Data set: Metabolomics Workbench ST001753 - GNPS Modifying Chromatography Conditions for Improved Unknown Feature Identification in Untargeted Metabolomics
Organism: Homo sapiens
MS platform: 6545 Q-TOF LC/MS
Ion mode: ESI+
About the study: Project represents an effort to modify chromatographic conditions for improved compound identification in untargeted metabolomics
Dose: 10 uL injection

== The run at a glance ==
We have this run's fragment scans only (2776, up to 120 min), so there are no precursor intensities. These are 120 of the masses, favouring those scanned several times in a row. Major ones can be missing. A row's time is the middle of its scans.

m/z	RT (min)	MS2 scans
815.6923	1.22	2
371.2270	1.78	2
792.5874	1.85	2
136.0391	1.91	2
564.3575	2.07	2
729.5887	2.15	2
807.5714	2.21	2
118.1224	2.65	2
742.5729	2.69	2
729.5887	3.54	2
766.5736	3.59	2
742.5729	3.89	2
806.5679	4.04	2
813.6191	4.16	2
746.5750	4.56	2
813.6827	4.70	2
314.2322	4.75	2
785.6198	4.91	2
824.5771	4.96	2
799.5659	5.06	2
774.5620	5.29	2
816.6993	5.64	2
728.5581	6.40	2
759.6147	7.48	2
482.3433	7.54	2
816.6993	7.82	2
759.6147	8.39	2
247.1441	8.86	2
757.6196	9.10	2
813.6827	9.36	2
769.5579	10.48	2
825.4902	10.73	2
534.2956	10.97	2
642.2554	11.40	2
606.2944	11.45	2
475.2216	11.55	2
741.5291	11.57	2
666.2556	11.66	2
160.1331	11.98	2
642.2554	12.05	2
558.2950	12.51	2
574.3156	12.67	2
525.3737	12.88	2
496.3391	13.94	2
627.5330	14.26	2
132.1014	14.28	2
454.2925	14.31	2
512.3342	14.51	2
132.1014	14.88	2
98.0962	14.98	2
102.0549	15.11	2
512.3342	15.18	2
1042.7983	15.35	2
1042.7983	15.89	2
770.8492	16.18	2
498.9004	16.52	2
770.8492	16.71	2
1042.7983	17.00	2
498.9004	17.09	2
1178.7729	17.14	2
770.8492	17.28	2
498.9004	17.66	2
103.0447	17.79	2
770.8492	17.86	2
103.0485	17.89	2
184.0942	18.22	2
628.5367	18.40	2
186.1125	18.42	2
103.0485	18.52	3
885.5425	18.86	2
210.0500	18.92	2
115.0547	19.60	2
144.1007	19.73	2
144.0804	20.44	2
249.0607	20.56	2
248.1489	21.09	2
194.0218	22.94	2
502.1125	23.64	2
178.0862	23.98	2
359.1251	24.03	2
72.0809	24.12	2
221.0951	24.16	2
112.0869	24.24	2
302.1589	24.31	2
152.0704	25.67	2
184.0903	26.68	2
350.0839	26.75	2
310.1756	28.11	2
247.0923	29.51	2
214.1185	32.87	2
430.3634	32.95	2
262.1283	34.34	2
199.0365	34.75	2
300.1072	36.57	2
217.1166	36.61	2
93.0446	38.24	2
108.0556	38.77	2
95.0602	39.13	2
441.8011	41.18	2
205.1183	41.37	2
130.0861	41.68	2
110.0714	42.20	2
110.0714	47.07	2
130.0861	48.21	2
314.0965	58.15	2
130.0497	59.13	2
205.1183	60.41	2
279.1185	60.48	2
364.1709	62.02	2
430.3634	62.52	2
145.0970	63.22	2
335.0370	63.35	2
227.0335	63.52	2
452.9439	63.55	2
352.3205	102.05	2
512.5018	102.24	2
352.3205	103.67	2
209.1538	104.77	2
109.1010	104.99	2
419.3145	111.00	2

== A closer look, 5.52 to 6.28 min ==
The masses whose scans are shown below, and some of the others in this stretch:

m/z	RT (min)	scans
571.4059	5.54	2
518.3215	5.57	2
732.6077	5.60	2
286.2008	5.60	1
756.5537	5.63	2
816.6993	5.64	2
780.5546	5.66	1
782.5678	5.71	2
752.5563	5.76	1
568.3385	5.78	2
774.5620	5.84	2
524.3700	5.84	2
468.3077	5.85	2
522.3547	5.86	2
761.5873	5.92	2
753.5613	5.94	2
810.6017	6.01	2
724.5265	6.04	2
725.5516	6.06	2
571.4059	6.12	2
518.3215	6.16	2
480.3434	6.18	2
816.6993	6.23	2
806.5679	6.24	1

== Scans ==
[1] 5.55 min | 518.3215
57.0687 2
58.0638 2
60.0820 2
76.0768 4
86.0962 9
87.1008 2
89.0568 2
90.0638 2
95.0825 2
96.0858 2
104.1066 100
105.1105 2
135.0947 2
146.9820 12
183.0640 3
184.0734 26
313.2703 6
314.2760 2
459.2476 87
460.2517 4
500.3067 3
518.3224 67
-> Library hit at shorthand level: LPC 16:0 | C24H50NO7P | [M+Na]+. Branching and the place of the chain on the backbone are not determined. Compound class: lysophosphatidylcholine.
Peak formulas, by exact mass: m/z 518.3224 C24H50NNaO7P+ precursor; m/z 459.2476 C21H41NaO7P+; m/z 146.9820 C2H5NaO4P+; m/z 104.1066 C5H14NO+; m/z 86.0962 C5H12N+

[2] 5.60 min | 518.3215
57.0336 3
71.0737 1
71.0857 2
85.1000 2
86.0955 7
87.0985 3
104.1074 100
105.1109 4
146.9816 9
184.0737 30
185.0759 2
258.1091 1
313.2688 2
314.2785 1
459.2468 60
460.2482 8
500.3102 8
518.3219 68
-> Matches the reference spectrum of LPC 16:0: C24H50NO7P, ion [M+Na]+. Branching and the place of the chain on the backbone are not determined. (lysophosphatidylcholine).
Peak formulas, by exact mass: m/z 518.3219 C24H50NNaO7P+ precursor; m/z 459.2468 C21H41NaO7P+; m/z 146.9816 C2H5NaO4P+; m/z 104.1074 C5H14NO+; m/z 86.0955 C5H12N+; m/z 71.0857 C5H11+

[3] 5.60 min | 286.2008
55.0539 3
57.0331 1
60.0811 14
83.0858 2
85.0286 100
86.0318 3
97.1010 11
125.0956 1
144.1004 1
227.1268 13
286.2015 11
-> Composition C15H28NO4+; not identified further. Estimated probability 1.00. Class: Fatty Acyls.
Peak formulas, by exact mass: m/z 286.2015 C15H28NO4+ precursor; m/z 227.1268 C12H19O4+; m/z 97.1010 C7H13+; m/z 85.0286 C4H5O2+; m/z 60.0811 C3H10N+

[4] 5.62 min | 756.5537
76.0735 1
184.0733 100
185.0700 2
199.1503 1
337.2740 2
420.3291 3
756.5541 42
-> phosphatidylcholine; PC 34:3; C42H78NO8P; [M+H]+.
Peak formulas, by exact mass: m/z 756.5541 C42H79NO8P+ precursor; m/z 184.0733 C5H15NO4P+

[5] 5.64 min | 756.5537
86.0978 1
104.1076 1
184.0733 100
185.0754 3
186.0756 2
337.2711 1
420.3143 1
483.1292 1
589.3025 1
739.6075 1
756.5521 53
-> Lipid: PC 34:3 (C42H78NO8P, [M+H]+).
Peak formulas, by exact mass: m/z 756.5521 C42H79NO8P+ precursor; m/z 184.0733 C5H15NO4P+

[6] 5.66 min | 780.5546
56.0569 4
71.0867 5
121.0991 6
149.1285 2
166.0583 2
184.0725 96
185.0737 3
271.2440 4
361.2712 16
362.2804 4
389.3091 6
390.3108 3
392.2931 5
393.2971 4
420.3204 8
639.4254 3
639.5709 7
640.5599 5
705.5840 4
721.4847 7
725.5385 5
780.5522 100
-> [M+H]+ of PC 36:5, C44H78NO8P (rule-based lipid annotation).
Peak formulas, by exact mass: m/z 780.5522 C44H79NO8P+ precursor; m/z 639.5709 C43H75O3+; m/z 362.2804 C19H41NO3P+; m/z 184.0725 C5H15NO4P+

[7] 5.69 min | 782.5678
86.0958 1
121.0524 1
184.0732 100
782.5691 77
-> Likely formula C44H80NO8P ([M+H]+, ion C44H81NO8P+). Estimated probability 0.94. Class: Glycerophospholipids.
Peak formulas, by exact mass: m/z 782.5691 C44H81NO8P+ precursor; m/z 184.0732 C5H15NO4P+

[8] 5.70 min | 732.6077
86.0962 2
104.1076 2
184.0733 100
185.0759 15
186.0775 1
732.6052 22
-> Composition C41H84N2O6P+; not identified further. Estimated probability 0.95. Class: Sphingolipids. The selected precursor is its M+1 isotope peak.

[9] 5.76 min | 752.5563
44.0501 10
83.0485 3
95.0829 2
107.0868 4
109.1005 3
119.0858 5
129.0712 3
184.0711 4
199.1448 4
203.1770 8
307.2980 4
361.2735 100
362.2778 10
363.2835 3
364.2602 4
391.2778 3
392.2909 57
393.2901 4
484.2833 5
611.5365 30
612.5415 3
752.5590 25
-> Lipid PE O-38:5 (C43H78NO7P, [M+H]+); chains and positions are not fixed. Estimated probability 0.95.
Peak formulas, by exact mass: m/z 752.5590 C43H79NO7P+ precursor; m/z 611.5365 C41H71O3+; m/z 484.2833 C25H43NO6P+; m/z 392.2909 C20H43NO4P+; m/z 361.2735 C23H37O3+; m/z 119.0858 C9H11+; m/z 44.0501 C2H6N+

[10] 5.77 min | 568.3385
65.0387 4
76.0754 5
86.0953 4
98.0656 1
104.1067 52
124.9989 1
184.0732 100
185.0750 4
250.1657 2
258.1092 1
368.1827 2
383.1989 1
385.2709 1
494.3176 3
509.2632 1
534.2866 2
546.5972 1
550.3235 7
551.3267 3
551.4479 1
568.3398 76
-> LPC 22:6, C30H50NO7P, [M+H]+; lysophosphatidylcholine by its class-specific fragments.
Peak formulas, by exact mass: m/z 568.3398 C30H51NO7P+ precursor; m/z 184.0732 C5H15NO4P+; m/z 104.1067 C5H14NO+; m/z 76.0754 C3H10NO+

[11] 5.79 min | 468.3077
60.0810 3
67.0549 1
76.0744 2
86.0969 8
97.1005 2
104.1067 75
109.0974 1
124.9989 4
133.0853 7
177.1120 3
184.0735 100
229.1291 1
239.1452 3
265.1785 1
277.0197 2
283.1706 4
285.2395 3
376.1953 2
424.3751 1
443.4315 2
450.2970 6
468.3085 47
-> LPC 14:0, C22H46NO7P, [M+H]+; lysophosphatidylcholine by its class-specific fragments.
Peak formulas, by exact mass: m/z 468.3085 C22H47NO7P+ precursor; m/z 450.2970 C22H45NO6P+; m/z 184.0735 C5H15NO4P+; m/z 133.0853 C6H13O3+; m/z 124.9989 C2H6O4P+; m/z 104.1067 C5H14NO+; m/z 86.0969 C5H12N+

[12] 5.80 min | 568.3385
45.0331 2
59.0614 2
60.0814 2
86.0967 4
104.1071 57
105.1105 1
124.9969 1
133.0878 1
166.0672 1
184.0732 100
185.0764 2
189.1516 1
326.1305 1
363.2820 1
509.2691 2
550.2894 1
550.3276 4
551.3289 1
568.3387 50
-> [M+H]+ of LPC 22:6, C30H50NO7P (rule-based lipid annotation).
Peak formulas, by exact mass: m/z 568.3387 C30H51NO7P+ precursor; m/z 550.3276 C30H49NO6P+; m/z 184.0732 C5H15NO4P+; m/z 104.1071 C5H14NO+; m/z 86.0967 C5H12N+

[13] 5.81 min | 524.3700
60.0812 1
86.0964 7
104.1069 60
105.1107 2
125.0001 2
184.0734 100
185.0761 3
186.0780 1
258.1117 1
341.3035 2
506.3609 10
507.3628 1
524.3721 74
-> Level 3: LPC 18:0 | C26H54NO7P | [M+H]+.
Peak formulas, by exact mass: m/z 524.3721 C26H55NO7P+ precursor; m/z 506.3609 C26H53NO6P+; m/z 184.0734 C5H15NO4P+; m/z 104.1069 C5H14NO+; m/z 86.0964 C5H12N+

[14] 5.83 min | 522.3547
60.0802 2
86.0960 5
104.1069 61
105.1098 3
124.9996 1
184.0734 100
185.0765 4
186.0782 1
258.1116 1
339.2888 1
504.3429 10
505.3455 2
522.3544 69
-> LPC 18:1, C26H52NO7P, [M+H]+; lysophosphatidylcholine by its class-specific fragments.
Peak formulas, by exact mass: m/z 522.3544 C26H53NO7P+ precursor; m/z 504.3429 C26H51NO6P+; m/z 184.0734 C5H15NO4P+; m/z 104.1069 C5H14NO+; m/z 86.0960 C5H12N+

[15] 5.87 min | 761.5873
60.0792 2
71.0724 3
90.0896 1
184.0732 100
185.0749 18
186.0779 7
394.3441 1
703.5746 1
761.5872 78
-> Likely the lipid PC 34:1 (C42H82NO8P, [M+H]+). The selected precursor is its M+1 isotope peak. Estimated probability 0.86.

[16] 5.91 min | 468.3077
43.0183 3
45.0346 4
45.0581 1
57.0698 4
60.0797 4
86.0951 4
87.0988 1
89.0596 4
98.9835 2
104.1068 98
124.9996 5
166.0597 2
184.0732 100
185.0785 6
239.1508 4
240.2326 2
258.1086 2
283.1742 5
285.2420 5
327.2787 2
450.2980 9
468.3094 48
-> Lipid: LPC 14:0 (C22H46NO7P, [M+H]+).
Peak formulas, by exact mass: m/z 468.3094 C22H47NO7P+ precursor; m/z 450.2980 C22H45NO6P+; m/z 285.2420 C17H33O3+; m/z 184.0732 C5H15NO4P+; m/z 124.9996 C2H6O4P+; m/z 104.1068 C5H14NO+

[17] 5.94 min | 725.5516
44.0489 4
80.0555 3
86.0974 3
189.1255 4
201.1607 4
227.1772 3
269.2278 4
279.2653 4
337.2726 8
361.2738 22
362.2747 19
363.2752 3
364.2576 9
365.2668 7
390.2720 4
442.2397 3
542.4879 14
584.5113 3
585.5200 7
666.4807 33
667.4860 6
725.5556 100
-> By mass alone: 44.0489 C2H6N+.

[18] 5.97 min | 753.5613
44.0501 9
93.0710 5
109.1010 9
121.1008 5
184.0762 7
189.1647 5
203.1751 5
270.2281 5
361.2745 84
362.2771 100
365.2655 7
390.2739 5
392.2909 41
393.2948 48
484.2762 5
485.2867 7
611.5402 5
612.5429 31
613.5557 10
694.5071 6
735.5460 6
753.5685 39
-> Neutral losses: C2H8NO4P to 612.5429. By mass alone: 109.1010 C8H13+.

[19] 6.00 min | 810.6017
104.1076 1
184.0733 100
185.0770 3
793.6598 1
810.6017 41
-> Lipid PC 38:4 (C46H84NO8P, [M+H]+); chains and positions are not fixed. Estimated probability 0.98.
Peak formulas, by exact mass: m/z 810.6017 C46H85NO8P+ precursor; m/z 184.0733 C5H15NO4P+

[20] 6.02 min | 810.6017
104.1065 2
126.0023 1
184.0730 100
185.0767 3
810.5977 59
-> Lipid PC 38:4 (C46H84NO8P, [M+H]+); chains and positions are not fixed. Estimated probability 0.98.
Peak formulas, by exact mass: m/z 810.5977 C46H85NO8P+ precursor; m/z 184.0730 C5H15NO4P+

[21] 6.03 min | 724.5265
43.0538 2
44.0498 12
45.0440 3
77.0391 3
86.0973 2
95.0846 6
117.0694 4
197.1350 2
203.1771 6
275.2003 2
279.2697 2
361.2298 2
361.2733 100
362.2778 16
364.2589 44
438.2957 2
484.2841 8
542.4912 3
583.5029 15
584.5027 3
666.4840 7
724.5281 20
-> Likely formula C41H74NO7P ([M+H]+, ion C41H75NO7P+). Estimated probability 0.95. Class: Glycerophospholipids.
Peak formulas, by exact mass: m/z 724.5281 C41H75NO7P+ precursor; m/z 666.4840 C38H69NO6P+; m/z 364.2589 C22H36O4+•; m/z 361.2733 C23H37O3+; m/z 95.0846 C7H11+; m/z 44.0498 C2H6N+

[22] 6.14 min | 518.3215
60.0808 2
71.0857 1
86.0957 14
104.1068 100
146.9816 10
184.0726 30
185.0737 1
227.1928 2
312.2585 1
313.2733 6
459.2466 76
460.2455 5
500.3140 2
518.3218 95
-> [M+Na]+ of LPC 16:0, C24H50NO7P; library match, given at the level the spectrum supports. Belongs to lysophosphatidylcholine.
Peak formulas, by exact mass: m/z 518.3218 C24H50NNaO7P+ precursor; m/z 459.2466 C21H41NaO7P+; m/z 313.2733 C19H37O3+; m/z 146.9816 C2H5NaO4P+; m/z 104.1068 C5H14NO+; m/z 86.0957 C5H12N+

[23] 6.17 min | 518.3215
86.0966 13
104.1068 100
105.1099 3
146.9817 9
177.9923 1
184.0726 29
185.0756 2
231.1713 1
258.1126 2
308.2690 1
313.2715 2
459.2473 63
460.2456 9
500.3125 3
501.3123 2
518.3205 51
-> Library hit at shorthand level: LPC 16:0 | C24H50NO7P | [M+Na]+. The spectrum gives chain length, not branching or attachment site. Class: lysophosphatidylcholine.
Peak formulas, by exact mass: m/z 518.3205 C24H50NNaO7P+ precursor; m/z 459.2473 C21H41NaO7P+; m/z 146.9817 C2H5NaO4P+; m/z 104.1068 C5H14NO+; m/z 86.0966 C5H12N+

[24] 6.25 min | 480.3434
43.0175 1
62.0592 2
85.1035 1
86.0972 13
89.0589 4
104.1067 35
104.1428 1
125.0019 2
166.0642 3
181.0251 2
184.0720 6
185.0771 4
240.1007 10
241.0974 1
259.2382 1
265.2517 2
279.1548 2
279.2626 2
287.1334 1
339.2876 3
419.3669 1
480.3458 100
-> Likely formula C24H50NO6P ([M+H]+, ion C24H51NO6P+). Estimated probability 0.93. Class: Glycerophospholipids.
Peak formulas, by exact mass: m/z 480.3458 C24H51NO6P+ precursor; m/z 339.2876 C21H39O3+; m/z 265.2517 C18H33O+; m/z 181.0251 C5H10O5P+; m/z 104.1067 C5H14NO+; m/z 86.0972 C5H12N+; m/z 62.0592 C2H8NO+

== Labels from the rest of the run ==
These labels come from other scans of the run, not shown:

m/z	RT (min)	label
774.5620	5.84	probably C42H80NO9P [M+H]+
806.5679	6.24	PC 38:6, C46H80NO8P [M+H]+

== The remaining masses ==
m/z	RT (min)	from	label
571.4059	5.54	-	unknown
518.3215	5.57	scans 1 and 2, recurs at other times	putatively LPC 16:0, C24H50NO7P [M+Na]+ (perhaps background, or a peak's tail)
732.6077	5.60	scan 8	perhaps an isotope peak of C41H84N2O6P+
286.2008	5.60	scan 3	C15H28NO4+
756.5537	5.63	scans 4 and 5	PC 34:3, C42H78NO8P [M+H]+
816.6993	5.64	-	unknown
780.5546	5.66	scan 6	PC 36:5, C44H78NO8P [M+H]+
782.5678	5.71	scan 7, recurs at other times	probably C44H80NO8P [M+H]+ (perhaps background, or a peak's tail)
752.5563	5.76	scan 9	PE O-38:5, C43H78NO7P [M+H]+
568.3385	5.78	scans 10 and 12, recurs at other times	LPC 22:6, C30H50NO7P [M+H]+ (perhaps background, or a peak's tail)
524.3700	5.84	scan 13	LPC 18:0, C26H54NO7P [M+H]+
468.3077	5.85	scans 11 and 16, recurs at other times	LPC 14:0, C22H46NO7P [M+H]+ (perhaps background, or a peak's tail)
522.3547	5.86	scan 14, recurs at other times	LPC 18:1, C26H52NO7P [M+H]+ (perhaps background, or a peak's tail)
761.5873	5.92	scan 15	perhaps an isotope peak of C42H83NO8P+
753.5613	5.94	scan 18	unknown
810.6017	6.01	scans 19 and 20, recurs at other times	PC 38:4, C46H84NO8P [M+H]+ (perhaps background, or a peak's tail)
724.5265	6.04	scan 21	probably C41H74NO7P [M+H]+
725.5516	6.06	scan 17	unknown
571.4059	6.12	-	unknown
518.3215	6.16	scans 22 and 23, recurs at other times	putatively LPC 16:0, C24H50NO7P [M+Na]+ (perhaps background, or a peak's tail)
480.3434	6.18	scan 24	probably C24H50NO6P [M+H]+
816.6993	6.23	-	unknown